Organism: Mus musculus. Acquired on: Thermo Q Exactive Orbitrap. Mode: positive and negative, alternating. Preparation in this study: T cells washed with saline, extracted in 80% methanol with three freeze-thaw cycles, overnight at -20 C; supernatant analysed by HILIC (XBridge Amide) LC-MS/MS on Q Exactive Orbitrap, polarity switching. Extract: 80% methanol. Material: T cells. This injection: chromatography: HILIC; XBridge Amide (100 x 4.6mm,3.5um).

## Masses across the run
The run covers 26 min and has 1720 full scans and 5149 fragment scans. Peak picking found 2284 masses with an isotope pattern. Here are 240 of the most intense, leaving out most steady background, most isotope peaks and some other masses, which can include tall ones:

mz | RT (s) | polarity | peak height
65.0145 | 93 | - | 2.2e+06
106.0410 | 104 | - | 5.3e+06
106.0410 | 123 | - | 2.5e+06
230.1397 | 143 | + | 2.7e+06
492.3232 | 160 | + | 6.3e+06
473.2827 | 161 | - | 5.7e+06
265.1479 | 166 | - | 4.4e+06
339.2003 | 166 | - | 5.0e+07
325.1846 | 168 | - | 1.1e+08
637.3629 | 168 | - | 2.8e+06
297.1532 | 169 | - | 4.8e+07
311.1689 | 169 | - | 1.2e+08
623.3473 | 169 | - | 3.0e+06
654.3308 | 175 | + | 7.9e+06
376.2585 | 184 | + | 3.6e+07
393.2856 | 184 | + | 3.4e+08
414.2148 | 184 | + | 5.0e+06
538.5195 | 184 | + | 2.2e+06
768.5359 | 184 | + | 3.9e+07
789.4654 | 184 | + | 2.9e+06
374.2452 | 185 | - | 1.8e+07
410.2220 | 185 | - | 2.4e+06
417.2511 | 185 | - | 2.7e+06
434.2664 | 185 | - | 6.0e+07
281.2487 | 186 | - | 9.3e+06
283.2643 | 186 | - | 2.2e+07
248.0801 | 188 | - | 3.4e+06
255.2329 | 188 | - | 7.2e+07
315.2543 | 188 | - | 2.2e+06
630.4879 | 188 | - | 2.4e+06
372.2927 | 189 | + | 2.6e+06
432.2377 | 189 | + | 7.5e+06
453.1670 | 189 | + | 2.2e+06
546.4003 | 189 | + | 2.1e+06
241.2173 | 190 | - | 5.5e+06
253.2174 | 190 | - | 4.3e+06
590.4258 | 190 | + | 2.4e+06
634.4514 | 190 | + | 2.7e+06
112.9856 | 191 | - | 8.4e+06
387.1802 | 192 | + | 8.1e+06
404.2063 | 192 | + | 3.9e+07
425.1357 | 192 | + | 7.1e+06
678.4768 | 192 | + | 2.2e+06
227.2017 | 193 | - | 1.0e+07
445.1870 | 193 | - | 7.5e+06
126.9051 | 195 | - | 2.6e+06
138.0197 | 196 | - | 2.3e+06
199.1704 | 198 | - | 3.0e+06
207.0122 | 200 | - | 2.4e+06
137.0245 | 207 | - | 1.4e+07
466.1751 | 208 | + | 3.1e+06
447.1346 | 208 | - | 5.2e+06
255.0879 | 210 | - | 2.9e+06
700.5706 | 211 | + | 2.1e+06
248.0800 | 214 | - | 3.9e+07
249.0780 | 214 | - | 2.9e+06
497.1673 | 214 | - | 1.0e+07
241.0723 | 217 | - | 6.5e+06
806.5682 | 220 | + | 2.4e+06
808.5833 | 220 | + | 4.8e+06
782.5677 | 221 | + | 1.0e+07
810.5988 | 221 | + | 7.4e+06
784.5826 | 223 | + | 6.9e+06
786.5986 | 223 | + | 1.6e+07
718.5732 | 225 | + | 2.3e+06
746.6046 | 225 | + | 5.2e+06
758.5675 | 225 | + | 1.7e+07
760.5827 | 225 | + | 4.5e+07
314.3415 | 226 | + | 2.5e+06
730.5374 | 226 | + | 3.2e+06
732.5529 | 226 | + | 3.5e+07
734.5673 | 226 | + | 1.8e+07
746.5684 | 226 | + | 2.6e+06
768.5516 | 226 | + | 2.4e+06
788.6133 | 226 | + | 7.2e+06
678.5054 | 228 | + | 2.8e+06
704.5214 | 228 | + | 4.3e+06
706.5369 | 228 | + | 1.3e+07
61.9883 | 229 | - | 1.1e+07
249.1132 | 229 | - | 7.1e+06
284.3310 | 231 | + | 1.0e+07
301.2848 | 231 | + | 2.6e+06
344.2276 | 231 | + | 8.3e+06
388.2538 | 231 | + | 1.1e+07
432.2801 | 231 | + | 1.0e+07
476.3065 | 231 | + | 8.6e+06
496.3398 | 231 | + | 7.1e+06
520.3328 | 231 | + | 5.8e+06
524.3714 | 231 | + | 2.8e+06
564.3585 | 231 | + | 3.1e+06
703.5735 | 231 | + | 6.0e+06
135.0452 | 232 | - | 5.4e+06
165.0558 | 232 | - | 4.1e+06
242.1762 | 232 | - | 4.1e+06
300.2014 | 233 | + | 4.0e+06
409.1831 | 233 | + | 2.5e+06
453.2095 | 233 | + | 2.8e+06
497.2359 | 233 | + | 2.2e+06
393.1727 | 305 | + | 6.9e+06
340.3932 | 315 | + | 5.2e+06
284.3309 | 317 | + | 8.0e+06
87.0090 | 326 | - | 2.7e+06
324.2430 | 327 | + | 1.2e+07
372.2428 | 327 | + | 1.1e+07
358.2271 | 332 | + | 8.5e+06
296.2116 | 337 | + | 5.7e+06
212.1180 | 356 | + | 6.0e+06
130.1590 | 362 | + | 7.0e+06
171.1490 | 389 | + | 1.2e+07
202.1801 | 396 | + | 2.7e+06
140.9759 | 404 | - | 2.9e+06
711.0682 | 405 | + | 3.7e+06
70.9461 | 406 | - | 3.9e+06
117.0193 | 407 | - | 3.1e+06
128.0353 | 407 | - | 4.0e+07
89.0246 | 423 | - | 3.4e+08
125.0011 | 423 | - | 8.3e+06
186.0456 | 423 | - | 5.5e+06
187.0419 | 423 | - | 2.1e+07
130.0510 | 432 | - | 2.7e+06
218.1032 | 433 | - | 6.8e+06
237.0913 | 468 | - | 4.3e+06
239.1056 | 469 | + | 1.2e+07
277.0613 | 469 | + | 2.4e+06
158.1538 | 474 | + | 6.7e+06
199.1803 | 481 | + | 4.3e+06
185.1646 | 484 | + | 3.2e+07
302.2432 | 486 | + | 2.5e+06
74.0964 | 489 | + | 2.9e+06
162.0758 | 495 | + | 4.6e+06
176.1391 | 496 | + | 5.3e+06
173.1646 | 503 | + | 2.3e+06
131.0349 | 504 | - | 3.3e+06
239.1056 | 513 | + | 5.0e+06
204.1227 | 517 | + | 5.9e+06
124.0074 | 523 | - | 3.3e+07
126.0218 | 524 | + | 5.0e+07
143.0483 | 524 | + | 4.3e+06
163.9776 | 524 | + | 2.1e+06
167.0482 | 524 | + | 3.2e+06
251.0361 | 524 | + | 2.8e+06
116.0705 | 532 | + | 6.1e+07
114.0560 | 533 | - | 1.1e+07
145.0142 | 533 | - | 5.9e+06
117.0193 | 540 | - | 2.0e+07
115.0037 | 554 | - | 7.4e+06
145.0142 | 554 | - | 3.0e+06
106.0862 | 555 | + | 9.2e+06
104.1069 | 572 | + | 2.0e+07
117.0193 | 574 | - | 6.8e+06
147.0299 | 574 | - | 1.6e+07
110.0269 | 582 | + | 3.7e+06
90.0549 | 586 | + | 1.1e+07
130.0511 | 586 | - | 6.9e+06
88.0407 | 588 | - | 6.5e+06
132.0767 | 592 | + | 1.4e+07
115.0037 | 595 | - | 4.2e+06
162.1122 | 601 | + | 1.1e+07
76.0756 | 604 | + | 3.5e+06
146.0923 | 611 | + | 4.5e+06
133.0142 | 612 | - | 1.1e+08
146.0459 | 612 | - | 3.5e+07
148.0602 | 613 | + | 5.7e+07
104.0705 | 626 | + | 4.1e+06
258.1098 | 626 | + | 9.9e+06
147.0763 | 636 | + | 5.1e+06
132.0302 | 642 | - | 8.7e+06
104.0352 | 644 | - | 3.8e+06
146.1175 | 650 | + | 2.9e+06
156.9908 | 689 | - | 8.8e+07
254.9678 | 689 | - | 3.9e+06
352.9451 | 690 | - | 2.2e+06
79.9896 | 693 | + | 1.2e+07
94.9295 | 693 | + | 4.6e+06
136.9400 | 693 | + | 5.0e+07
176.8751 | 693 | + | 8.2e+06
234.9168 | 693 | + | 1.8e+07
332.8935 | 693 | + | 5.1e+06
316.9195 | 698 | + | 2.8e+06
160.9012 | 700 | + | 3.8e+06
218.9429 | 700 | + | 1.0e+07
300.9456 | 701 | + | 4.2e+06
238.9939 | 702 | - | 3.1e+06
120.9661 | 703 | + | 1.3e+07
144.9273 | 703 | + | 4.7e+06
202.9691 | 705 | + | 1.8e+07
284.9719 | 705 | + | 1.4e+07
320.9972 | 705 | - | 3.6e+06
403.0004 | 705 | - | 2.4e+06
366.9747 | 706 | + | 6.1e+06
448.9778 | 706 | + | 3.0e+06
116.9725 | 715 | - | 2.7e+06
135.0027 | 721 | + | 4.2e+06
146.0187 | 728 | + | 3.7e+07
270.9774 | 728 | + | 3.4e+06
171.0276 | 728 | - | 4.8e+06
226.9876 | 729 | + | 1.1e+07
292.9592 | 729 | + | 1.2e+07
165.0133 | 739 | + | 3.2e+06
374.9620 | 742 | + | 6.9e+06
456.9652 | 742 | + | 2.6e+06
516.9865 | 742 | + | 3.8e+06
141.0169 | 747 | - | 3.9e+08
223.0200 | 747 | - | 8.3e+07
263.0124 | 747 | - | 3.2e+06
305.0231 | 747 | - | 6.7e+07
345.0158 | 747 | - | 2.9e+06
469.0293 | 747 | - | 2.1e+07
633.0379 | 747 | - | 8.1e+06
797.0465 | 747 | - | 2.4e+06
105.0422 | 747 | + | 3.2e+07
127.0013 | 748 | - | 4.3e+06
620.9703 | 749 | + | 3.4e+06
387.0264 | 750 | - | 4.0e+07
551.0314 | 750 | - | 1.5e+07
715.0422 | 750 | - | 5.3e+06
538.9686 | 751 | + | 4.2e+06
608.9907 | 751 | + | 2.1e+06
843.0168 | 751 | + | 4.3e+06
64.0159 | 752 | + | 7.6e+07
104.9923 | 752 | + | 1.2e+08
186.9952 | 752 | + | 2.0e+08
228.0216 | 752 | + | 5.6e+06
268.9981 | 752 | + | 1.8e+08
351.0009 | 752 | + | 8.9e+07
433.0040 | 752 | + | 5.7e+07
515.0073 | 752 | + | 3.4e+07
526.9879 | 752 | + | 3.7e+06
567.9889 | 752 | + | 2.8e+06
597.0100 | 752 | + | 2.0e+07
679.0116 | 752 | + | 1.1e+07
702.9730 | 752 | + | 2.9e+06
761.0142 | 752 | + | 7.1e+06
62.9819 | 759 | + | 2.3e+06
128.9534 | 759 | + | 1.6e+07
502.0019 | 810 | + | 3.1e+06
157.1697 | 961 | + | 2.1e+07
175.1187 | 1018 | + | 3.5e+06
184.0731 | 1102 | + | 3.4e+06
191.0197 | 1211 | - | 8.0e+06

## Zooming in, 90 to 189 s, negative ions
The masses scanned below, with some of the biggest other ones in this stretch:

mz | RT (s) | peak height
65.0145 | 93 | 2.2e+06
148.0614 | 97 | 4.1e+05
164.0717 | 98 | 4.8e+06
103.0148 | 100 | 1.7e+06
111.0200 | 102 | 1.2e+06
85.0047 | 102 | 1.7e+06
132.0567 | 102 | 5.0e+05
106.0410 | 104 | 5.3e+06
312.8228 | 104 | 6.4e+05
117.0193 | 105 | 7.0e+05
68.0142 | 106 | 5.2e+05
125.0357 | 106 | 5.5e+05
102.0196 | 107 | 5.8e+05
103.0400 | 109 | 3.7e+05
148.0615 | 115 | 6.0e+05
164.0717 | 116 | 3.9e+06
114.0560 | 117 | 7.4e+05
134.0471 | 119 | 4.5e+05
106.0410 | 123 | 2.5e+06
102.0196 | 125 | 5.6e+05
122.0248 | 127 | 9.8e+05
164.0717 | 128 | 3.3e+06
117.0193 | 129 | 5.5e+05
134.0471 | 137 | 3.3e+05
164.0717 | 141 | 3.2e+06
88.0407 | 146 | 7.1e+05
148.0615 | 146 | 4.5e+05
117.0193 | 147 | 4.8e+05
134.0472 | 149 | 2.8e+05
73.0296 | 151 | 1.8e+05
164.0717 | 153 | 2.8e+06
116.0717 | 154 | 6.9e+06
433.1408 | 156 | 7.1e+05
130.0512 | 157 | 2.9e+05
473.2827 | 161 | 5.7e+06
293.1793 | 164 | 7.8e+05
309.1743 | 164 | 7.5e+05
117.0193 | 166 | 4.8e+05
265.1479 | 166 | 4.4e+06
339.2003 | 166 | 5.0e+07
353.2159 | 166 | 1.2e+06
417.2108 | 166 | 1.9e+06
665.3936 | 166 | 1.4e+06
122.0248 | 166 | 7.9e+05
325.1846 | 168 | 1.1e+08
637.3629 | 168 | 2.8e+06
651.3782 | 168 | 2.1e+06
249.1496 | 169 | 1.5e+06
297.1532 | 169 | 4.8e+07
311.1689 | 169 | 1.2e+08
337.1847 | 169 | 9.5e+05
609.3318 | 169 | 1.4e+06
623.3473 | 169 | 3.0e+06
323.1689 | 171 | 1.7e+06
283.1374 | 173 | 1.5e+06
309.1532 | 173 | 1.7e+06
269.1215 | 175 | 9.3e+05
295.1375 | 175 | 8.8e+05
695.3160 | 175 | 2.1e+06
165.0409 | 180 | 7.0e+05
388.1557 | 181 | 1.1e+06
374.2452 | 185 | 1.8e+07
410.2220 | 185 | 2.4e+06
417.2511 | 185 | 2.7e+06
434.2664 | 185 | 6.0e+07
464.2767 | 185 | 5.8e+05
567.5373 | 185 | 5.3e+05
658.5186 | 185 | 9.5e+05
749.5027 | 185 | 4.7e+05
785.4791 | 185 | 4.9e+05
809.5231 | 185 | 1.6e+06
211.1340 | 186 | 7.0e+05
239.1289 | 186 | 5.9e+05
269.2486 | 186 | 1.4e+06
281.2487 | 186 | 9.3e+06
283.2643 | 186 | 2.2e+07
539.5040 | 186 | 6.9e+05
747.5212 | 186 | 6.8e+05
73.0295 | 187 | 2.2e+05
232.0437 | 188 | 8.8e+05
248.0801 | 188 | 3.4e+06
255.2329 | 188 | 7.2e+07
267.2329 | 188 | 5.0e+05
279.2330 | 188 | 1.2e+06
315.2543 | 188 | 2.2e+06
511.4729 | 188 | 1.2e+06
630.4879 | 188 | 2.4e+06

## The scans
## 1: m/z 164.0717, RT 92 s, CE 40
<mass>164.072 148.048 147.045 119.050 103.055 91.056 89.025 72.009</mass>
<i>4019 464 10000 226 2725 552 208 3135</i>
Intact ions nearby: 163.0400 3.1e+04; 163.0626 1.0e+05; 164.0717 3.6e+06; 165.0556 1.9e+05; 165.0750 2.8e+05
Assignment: [M-H]- of C9H11NO2: Phenylalanine, NC(Cc1ccccc1)C(=O)O, or an isomer much like it. Likely class: Carboxylic acids and derivatives.
Chance of each structure for C9H11NO2 [M-H]-: Phenylalanine, NC(Cc1ccccc1)C(=O)O 48% | not listed 52%
Peak formulas, by exact mass: m/z 72.009 C2H2NO2- loss of C7H8 | m/z 91.056 C7H7- loss of C2H3NO2 | m/z 103.055 C8H7- loss of CH3NO2 | m/z 147.045 C9H7O2- loss of NH3 | m/z 164.072 precursor

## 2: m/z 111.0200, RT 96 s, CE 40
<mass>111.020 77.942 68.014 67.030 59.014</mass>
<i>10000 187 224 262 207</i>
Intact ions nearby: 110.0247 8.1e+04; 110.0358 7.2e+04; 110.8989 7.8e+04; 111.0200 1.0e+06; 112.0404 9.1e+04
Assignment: Ion formula C4H3N2O2-; adduct and structure open.
Peak formulas, by exact mass: m/z 67.030 C3H3N2- loss of CO2 | m/z 68.014 C3H2NO- loss of HNCO | m/z 111.020 precursor

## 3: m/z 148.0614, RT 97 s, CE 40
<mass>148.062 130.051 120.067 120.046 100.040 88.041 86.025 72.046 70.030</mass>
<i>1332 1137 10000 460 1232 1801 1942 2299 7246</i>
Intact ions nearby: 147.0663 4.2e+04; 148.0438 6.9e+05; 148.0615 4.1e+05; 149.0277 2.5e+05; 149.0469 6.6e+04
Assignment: Ion formula C5H10NO4-; adduct and structure open.
Peak formulas, by exact mass: m/z 70.030 C3H4NO- loss of C2H6O3 | m/z 72.046 C3H6NO- loss of C2H4O3 | m/z 86.025 C3H4NO2- loss of C2H6O2 | m/z 88.041 C3H6NO2- loss of C2H4O2 | m/z 100.040 C4H6NO2- loss of CH4O2 | m/z 120.067 C4H10NO3- loss of CO | m/z 130.051 C5H8NO3- loss of H2O | m/z 148.062 precursor

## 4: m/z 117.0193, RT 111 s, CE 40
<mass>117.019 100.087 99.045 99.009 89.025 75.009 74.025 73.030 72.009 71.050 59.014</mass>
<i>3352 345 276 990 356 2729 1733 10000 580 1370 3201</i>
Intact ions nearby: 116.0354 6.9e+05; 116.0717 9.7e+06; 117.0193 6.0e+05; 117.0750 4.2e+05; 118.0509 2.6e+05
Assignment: Ion formula C4H5O4-; adduct and structure open.
Peak formulas, by exact mass: m/z 59.014 C2H3O2- loss of C2H2O2 | m/z 73.030 C3H5O2- loss of CO2 | m/z 75.009 C2H3O3- loss of C2H2O | m/z 99.009 C4H3O3- loss of H2O | m/z 117.019 precursor

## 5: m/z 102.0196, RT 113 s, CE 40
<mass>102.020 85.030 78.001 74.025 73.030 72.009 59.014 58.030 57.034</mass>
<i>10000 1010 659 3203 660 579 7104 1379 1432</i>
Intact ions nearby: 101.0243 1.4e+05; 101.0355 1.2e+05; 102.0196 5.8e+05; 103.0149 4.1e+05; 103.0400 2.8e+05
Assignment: Ion C3H4NO3-, likely [M-H]- of C3H5NO3; structure open.
Chance of each structure for C3H5NO3 [M-H]-: N-formyl-N-hydroxyacetamide, CC(=O)N(O)C=O 15% | N-formylglycine, O=CNCC(=O)O 9% | 3-hydroxy-2-oxopropanamide, NC(=O)C(=O)CO (in silico) 3% | not listed 73%
Peak formulas, by exact mass: m/z 58.030 C2H4NO- loss of CO2 | m/z 59.014 C2H3O2- loss of HNCO | m/z 72.009 C2H2NO2- loss of CH2O | m/z 74.025 C2H4NO2- loss of CO | m/z 102.020 precursor

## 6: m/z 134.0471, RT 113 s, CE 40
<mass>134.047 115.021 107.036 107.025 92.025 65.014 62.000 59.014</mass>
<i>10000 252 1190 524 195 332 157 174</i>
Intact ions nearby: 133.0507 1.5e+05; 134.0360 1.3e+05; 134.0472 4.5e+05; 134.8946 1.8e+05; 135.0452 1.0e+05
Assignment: Ion formula C5H4N5-; adduct and structure open.
Peak formulas, by exact mass: m/z 65.014 C3HN2- loss of C2H3N3 | m/z 92.025 C4H2N3- loss of CH2N2 | m/z 107.036 C4H3N4- loss of HCN | m/z 134.047 precursor

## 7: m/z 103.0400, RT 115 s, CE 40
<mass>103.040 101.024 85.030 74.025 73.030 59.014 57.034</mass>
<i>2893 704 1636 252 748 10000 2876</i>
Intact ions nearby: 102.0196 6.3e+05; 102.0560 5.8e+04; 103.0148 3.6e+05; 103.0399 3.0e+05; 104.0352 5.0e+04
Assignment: Ion formula C4H7O3-; adduct and structure open.
Peak formulas, by exact mass: m/z 57.034 C3H5O- loss of CH2O2 | m/z 59.014 C2H3O2- loss of C2H4O | m/z 73.030 C3H5O2- loss of CH2O | m/z 85.030 C4H5O2- loss of H2O | m/z 103.040 precursor

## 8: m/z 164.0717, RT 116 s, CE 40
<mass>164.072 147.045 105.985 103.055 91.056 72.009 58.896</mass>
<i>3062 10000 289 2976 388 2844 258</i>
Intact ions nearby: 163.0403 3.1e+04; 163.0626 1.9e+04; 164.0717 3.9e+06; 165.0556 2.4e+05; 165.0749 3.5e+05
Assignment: [M-H]- of C9H11NO2: Phenylalanine, NC(Cc1ccccc1)C(=O)O, or an isomer much like it.
Chance of each structure for C9H11NO2 [M-H]-: Phenylalanine, NC(Cc1ccccc1)C(=O)O 48% | not listed 52%
Peak formulas, by exact mass: m/z 72.009 C2H2NO2- loss of C7H8 | m/z 103.055 C8H7- loss of CH3NO2 | m/z 147.045 C9H7O2- loss of NH3 | m/z 164.072 precursor

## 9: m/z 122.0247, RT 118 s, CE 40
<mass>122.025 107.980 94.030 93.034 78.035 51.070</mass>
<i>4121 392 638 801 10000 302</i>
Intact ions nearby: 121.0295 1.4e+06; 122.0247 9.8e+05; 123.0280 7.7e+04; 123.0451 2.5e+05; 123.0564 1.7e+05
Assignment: Ion C6H4NO2-, likely [M-H]- of C6H5NO2; structure open. Likely class: Pyridines and derivatives.
Chance of each structure for C6H5NO2 [M-H]-: nicotinic acid, O=C(O)c1cccnc1 18% | Isonicotinic acid, O=C(O)c1ccncc1 6% | 3,4-didehydro-1,2-dihydropyridine-6-carboxylic acid, O=C(O)C1=CC#CCN1 4% | not listed 72%
Peak formulas, by exact mass: m/z 78.035 C5H4N- loss of CO2 | m/z 94.030 C5H4NO- loss of CO | m/z 122.025 precursor

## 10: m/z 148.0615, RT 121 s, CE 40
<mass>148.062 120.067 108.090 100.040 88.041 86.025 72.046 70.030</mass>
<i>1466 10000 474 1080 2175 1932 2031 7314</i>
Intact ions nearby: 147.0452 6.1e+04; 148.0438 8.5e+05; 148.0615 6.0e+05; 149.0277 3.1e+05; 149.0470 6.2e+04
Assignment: Ion formula C5H10NO4-; adduct and structure open.
Peak formulas, by exact mass: m/z 70.030 C3H4NO- loss of C2H6O3 | m/z 72.046 C3H6NO- loss of C2H4O3 | m/z 86.025 C3H4NO2- loss of C2H6O2 | m/z 88.041 C3H6NO2- loss of C2H4O2 | m/z 100.040 C4H6NO2- loss of CH4O2 | m/z 120.067 C4H10NO3- loss of CO | m/z 148.062 precursor

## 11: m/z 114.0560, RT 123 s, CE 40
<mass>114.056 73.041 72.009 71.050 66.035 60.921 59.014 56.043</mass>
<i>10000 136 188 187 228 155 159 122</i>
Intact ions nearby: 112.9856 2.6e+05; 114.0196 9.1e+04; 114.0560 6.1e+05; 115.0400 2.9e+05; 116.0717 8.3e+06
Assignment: Ion C5H8NO2-, likely [M-H]- of C5H9NO2; structure open.
Chance of each structure for C5H9NO2 [M-H]-: Proline, O=C(O)C1CCCN1 18% | 3-ethylaziridine-2-carboxylic acid, CCC1NC1C(=O)O 9% | N-Allylglycine, C=CCNCC(=O)O 3% | not listed 70%
Peak formulas, by exact mass: m/z 59.014 C2H3O2- loss of C3H5N | m/z 66.035 C4H4N- loss of CH4O2 | m/z 71.050 C4H7O- loss of HNCO | m/z 72.009 C2H2NO2- loss of C3H6 | m/z 114.056 precursor

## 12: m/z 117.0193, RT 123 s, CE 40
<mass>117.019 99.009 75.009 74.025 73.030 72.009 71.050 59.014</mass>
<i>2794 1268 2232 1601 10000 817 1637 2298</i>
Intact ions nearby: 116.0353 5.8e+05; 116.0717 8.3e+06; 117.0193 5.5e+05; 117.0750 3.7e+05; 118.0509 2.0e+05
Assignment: Ion formula C4H5O4-; adduct and structure open.
Peak formulas, by exact mass: m/z 59.014 C2H3O2- loss of C2H2O2 | m/z 73.030 C3H5O2- loss of CO2 | m/z 75.009 C2H3O3- loss of C2H2O | m/z 99.009 C4H3O3- loss of H2O | m/z 117.019 precursor

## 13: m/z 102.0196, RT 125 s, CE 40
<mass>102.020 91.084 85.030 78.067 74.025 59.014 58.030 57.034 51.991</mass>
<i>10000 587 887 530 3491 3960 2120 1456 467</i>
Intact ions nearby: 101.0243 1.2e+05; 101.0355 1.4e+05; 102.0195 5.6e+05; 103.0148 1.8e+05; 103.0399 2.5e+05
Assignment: Ion C3H4NO3-, likely [M-H]- of C3H5NO3; structure open.
Chance of each structure for C3H5NO3 [M-H]-: N-formyl-N-hydroxyacetamide, CC(=O)N(O)C=O 15% | N-formylglycine, O=CNCC(=O)O 9% | 3-hydroxy-2-oxopropanamide, NC(=O)C(=O)CO (in silico) 3% | not listed 73%
Peak formulas, by exact mass: m/z 58.030 C2H4NO- loss of CO2 | m/z 59.014 C2H3O2- loss of HNCO | m/z 74.025 C2H4NO2- loss of CO | m/z 102.020 precursor

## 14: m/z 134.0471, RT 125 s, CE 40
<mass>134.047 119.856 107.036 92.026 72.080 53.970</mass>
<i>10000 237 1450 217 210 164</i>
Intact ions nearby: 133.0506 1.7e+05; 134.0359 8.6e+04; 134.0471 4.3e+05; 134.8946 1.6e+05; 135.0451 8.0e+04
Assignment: Ion formula C5H4N5-; adduct and structure open.
Peak formulas, by exact mass: m/z 92.026 C4H2N3- loss of CH2N2 | m/z 107.036 C4H3N4- loss of HCN | m/z 134.047 precursor

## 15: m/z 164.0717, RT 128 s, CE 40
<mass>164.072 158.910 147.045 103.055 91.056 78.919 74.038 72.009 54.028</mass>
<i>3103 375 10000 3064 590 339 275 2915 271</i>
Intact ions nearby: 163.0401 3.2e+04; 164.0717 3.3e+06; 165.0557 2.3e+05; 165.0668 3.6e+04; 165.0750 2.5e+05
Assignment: [M-H]- of C9H11NO2: Phenylalanine, NC(Cc1ccccc1)C(=O)O, or an isomer much like it. Likely class: Carboxylic acids and derivatives.
Chance of each structure for C9H11NO2 [M-H]-: Phenylalanine, NC(Cc1ccccc1)C(=O)O 48% | not listed 52%
Peak formulas, by exact mass: m/z 72.009 C2H2NO2- loss of C7H8 | m/z 91.056 C7H7- loss of C2H3NO2 | m/z 103.055 C8H7- loss of CH3NO2 | m/z 147.045 C9H7O2- loss of NH3 | m/z 164.072 precursor

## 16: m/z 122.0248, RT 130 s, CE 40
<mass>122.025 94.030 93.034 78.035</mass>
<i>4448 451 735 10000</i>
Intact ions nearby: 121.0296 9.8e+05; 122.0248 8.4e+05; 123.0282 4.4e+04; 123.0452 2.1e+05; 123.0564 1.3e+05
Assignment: Ion C6H4NO2-, likely [M-H]- of C6H5NO2; structure open. Likely class: Pyridines and derivatives.
Chance of each structure for C6H5NO2 [M-H]-: nicotinic acid, O=C(O)c1cccnc1 18% | Isonicotinic acid, O=C(O)c1ccncc1 6% | 3,4-didehydro-1,2-dihydropyridine-6-carboxylic acid, O=C(O)C1=CC#CCN1 4% | not listed 72%
Peak formulas, by exact mass: m/z 78.035 C5H4N- loss of CO2 | m/z 94.030 C5H4NO- loss of CO | m/z 122.025 precursor

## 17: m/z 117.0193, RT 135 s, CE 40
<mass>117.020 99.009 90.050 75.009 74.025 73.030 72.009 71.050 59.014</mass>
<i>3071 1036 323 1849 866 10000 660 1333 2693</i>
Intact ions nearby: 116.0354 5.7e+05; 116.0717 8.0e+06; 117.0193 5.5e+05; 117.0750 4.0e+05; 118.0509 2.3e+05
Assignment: Ion C4H5O4-, likely [M-H]- of C4H6O4; structure open.
Chance of each structure for C4H6O4 [M-H]-: Succinic acid, O=C(O)CCC(=O)O 36% | not listed 64%
Peak formulas, by exact mass: m/z 59.014 C2H3O2- loss of C2H2O2 | m/z 73.030 C3H5O2- loss of CO2 | m/z 75.009 C2H3O3- loss of C2H2O | m/z 99.009 C4H3O3- loss of H2O | m/z 117.020 precursor

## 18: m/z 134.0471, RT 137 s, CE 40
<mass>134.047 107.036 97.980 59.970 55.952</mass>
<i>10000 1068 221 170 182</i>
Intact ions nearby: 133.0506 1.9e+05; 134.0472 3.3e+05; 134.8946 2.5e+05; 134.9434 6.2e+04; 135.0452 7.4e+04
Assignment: Ion formula C5H4N5-; adduct and structure open.
Peak formulas, by exact mass: m/z 107.036 C4H3N4- loss of HCN | m/z 134.047 precursor

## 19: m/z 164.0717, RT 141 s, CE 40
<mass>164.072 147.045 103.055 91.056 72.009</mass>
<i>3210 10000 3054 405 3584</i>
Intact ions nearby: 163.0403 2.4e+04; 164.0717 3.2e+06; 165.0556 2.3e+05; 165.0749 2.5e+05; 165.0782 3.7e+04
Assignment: [M-H]- of C9H11NO2: Phenylalanine, NC(Cc1ccccc1)C(=O)O, or an isomer much like it. Likely class: Carboxylic acids and derivatives.
Chance of each structure for C9H11NO2 [M-H]-: Phenylalanine, NC(Cc1ccccc1)C(=O)O 48% | not listed 52%
Peak formulas, by exact mass: m/z 72.009 C2H2NO2- loss of C7H8 | m/z 91.056 C7H7- loss of C2H3NO2 | m/z 103.055 C8H7- loss of CH3NO2 | m/z 147.045 C9H7O2- loss of NH3 | m/z 164.072 precursor

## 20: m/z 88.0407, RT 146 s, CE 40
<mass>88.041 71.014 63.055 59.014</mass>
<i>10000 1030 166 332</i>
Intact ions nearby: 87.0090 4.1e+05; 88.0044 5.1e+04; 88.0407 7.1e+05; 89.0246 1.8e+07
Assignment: Ion formula C3H6NO2-; adduct and structure open.
Chance of each structure for C3H7NO2 [M-H]-: Alanine, CC(N)C(=O)O 7% | 1-aminoprop-2-ene-1,2-diol, C=C(O)C(N)O 5% | beta-Alanine, NCCC(=O)O 5% | 3-amino-2-hydroxypropanal, NCC(O)C=O (in silico) 4% | not listed 79%
Peak formulas, by exact mass: m/z 59.014 C2H3O2- loss of CH3N | m/z 71.014 C3H3O2- loss of NH3 | m/z 88.041 precursor

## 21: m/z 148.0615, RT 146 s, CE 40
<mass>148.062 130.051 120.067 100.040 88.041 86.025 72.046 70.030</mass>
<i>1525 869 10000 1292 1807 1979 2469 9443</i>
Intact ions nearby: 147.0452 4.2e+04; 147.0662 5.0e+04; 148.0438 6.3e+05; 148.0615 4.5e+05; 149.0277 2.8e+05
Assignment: Ion formula C5H10NO4-; adduct and structure open.
Peak formulas, by exact mass: m/z 70.030 C3H4NO- loss of C2H6O3 | m/z 72.046 C3H6NO- loss of C2H4O3 | m/z 86.025 C3H4NO2- loss of C2H6O2 | m/z 88.041 C3H6NO2- loss of C2H4O2 | m/z 100.040 C4H6NO2- loss of CH4O2 | m/z 120.067 C4H10NO3- loss of CO | m/z 130.051 C5H8NO3- loss of H2O | m/z 148.062 precursor

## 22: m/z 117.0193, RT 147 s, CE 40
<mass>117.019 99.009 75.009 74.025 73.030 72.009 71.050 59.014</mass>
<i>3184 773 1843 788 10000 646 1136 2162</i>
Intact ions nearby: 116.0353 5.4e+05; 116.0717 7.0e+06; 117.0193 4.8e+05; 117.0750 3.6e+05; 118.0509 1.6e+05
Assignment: Ion formula C4H5O4-; adduct and structure open.
Peak formulas, by exact mass: m/z 59.014 C2H3O2- loss of C2H2O2 | m/z 73.030 C3H5O2- loss of CO2 | m/z 75.009 C2H3O3- loss of C2H2O | m/z 99.009 C4H3O3- loss of H2O | m/z 117.019 precursor

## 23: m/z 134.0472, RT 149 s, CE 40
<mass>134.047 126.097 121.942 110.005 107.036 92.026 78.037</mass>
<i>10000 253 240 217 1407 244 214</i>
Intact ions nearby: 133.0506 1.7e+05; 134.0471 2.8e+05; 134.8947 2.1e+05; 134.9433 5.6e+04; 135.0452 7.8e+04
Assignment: Ion formula C5H4N5-; adduct and structure open. Likely class: Imidazopyrimidines.
Peak formulas, by exact mass: m/z 92.026 C4H2N3- loss of CH2N2 | m/z 107.036 C4H3N4- loss of HCN | m/z 134.047 precursor

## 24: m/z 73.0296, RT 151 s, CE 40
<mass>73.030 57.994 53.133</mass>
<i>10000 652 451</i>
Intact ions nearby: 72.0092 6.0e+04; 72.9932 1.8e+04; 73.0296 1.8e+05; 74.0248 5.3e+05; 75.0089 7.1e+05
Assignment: Ion formula C3H5O2-; adduct and structure open. May be an in-source fragment.

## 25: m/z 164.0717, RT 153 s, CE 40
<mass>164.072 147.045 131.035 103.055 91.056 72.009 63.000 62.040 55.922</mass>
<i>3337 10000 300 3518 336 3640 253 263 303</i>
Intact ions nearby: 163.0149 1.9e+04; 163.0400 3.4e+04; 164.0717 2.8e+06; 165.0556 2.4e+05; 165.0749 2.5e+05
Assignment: [M-H]- of C9H11NO2: Phenylalanine, NC(Cc1ccccc1)C(=O)O, or an isomer much like it. Likely class: Carboxylic acids and derivatives.
Chance of each structure for C9H11NO2 [M-H]-: Phenylalanine, NC(Cc1ccccc1)C(=O)O 48% | not listed 52%
Peak formulas, by exact mass: m/z 72.009 C2H2NO2- loss of C7H8 | m/z 103.055 C8H7- loss of CH3NO2 | m/z 147.045 C9H7O2- loss of NH3 | m/z 164.072 precursor

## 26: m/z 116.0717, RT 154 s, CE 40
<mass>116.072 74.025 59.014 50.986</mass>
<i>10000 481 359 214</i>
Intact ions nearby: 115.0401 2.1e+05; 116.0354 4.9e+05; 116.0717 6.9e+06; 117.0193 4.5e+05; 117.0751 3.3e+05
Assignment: Ion formula C5H10NO2-; adduct and structure open.
Peak formulas, by exact mass: m/z 59.014 C2H3O2- loss of C3H7N | m/z 74.025 C2H4NO2- loss of C3H6 | m/z 116.072 precursor

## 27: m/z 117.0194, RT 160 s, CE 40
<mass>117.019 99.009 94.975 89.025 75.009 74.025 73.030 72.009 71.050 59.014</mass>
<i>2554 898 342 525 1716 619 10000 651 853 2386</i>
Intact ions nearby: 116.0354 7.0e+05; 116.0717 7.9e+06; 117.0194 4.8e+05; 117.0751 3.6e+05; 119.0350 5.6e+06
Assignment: Ion formula C4H5O4-; adduct and structure open.
Peak formulas, by exact mass: m/z 59.014 C2H3O2- loss of C2H2O2 | m/z 73.030 C3H5O2- loss of CO2 | m/z 75.009 C2H3O3- loss of C2H2O | m/z 89.025 C3H5O3- loss of CO | m/z 99.009 C4H3O3- loss of H2O | m/z 117.019 precursor

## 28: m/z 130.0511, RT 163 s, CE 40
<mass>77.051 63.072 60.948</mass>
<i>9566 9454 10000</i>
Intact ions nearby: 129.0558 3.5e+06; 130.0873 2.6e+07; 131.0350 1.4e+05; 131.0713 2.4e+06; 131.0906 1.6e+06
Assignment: Best ion formula, uncertain: C5H8NO3-. The spectrum may be mixed.

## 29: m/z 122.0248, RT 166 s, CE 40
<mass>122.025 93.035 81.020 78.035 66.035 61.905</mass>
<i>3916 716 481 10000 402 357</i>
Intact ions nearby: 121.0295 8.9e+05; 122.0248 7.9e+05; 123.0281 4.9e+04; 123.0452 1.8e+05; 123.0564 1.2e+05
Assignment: Ion C6H4NO2-, likely [M-H]- of C6H5NO2; structure open.
Peak formulas, by exact mass: m/z 66.035 C4H4N- loss of C2O2 | m/z 78.035 C5H4N- loss of CO2 | m/z 122.025 precursor

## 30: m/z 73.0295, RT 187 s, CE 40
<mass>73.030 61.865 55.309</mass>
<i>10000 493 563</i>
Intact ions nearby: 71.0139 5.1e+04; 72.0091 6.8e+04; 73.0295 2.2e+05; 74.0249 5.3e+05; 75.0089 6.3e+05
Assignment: Ion formula C3H5O2-; adduct and structure open. May be an in-source fragment.

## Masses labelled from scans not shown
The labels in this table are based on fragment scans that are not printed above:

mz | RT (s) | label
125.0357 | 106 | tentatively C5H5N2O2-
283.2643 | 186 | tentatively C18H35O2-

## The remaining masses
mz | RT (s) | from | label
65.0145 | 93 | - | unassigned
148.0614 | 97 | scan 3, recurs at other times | C5H10NO4- (perhaps background, or a peak's tail)
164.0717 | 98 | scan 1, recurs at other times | Phenylalanine or an isomer, C9H11NO2 [M-H]- (perhaps background, or a peak's tail)
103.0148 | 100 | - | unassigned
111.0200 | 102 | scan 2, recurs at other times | C4H3N2O2- (perhaps background, or a peak's tail)
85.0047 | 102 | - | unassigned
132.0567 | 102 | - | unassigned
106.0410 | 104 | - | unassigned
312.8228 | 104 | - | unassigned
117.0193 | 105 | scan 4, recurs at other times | C4H5O4- (perhaps background, or a peak's tail)
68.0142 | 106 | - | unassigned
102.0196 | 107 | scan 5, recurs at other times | probably C3H5NO3 [M-H]- (perhaps background, or a peak's tail)
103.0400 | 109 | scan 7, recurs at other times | C4H7O3- (perhaps background, or a peak's tail)
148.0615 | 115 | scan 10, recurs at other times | C5H10NO4- (perhaps background, or a peak's tail)
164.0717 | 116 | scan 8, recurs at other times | Phenylalanine or an isomer, C9H11NO2 [M-H]- (perhaps background, or a peak's tail)
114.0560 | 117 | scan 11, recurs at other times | probably C5H9NO2 [M-H]- (perhaps background, or a peak's tail)
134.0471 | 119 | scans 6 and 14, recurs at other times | C5H4N5- (perhaps background, or a peak's tail)
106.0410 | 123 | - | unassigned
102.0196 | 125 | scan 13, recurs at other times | probably C3H5NO3 [M-H]- (perhaps background, or a peak's tail)
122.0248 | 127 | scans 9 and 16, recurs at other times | probably C6H5NO2 [M-H]- (perhaps background, or a peak's tail)
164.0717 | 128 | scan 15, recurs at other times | Phenylalanine or an isomer, C9H11NO2 [M-H]- (perhaps background, or a peak's tail)
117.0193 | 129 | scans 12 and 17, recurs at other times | probably C4H6O4 [M-H]- (perhaps background, or a peak's tail)
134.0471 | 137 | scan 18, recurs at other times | C5H4N5- (perhaps background, or a peak's tail)
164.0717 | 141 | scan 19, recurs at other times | Phenylalanine or an isomer, C9H11NO2 [M-H]- (perhaps background, or a peak's tail)
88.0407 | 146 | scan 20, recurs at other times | C3H6NO2- (perhaps background, or a peak's tail)
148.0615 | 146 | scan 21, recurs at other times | C5H10NO4- (perhaps background, or a peak's tail)
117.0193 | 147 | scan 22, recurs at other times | C4H5O4- (perhaps background, or a peak's tail)
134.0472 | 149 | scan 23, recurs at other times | C5H4N5- (perhaps background, or a peak's tail)
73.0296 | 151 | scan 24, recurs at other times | probably C3H5O2- (perhaps background, or a peak's tail)
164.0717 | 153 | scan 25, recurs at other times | Phenylalanine or an isomer, C9H11NO2 [M-H]- (perhaps background, or a peak's tail)
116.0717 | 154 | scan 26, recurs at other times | C5H10NO2- (perhaps background, or a peak's tail)
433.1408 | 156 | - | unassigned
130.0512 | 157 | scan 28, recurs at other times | tentatively C5H8NO3- (the spectrum may be mixed) (perhaps background, or a peak's tail)
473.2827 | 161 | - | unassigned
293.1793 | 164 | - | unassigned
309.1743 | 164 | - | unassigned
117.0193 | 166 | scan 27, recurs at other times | C4H5O4- (perhaps background, or a peak's tail)
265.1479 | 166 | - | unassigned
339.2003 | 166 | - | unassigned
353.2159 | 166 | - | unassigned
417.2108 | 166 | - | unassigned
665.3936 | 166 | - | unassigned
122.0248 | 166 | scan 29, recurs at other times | probably C6H5NO2 [M-H]- (perhaps background, or a peak's tail)
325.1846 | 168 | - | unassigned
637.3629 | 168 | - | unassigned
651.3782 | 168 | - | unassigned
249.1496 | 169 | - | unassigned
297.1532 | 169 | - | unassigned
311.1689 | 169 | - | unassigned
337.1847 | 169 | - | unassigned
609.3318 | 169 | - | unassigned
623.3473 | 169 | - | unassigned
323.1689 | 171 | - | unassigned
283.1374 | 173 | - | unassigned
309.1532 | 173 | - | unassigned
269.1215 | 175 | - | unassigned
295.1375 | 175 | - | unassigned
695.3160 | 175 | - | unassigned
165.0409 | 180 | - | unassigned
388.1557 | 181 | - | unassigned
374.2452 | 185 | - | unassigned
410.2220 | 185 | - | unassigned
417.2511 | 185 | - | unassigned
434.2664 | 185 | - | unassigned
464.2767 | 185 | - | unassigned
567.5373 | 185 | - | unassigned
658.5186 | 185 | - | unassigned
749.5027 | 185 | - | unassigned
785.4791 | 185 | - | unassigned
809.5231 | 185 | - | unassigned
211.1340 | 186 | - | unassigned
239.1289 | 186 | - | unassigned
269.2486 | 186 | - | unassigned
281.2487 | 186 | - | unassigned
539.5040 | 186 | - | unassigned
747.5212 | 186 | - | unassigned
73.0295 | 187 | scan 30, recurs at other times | probably C3H5O2- (perhaps background, or a peak's tail)
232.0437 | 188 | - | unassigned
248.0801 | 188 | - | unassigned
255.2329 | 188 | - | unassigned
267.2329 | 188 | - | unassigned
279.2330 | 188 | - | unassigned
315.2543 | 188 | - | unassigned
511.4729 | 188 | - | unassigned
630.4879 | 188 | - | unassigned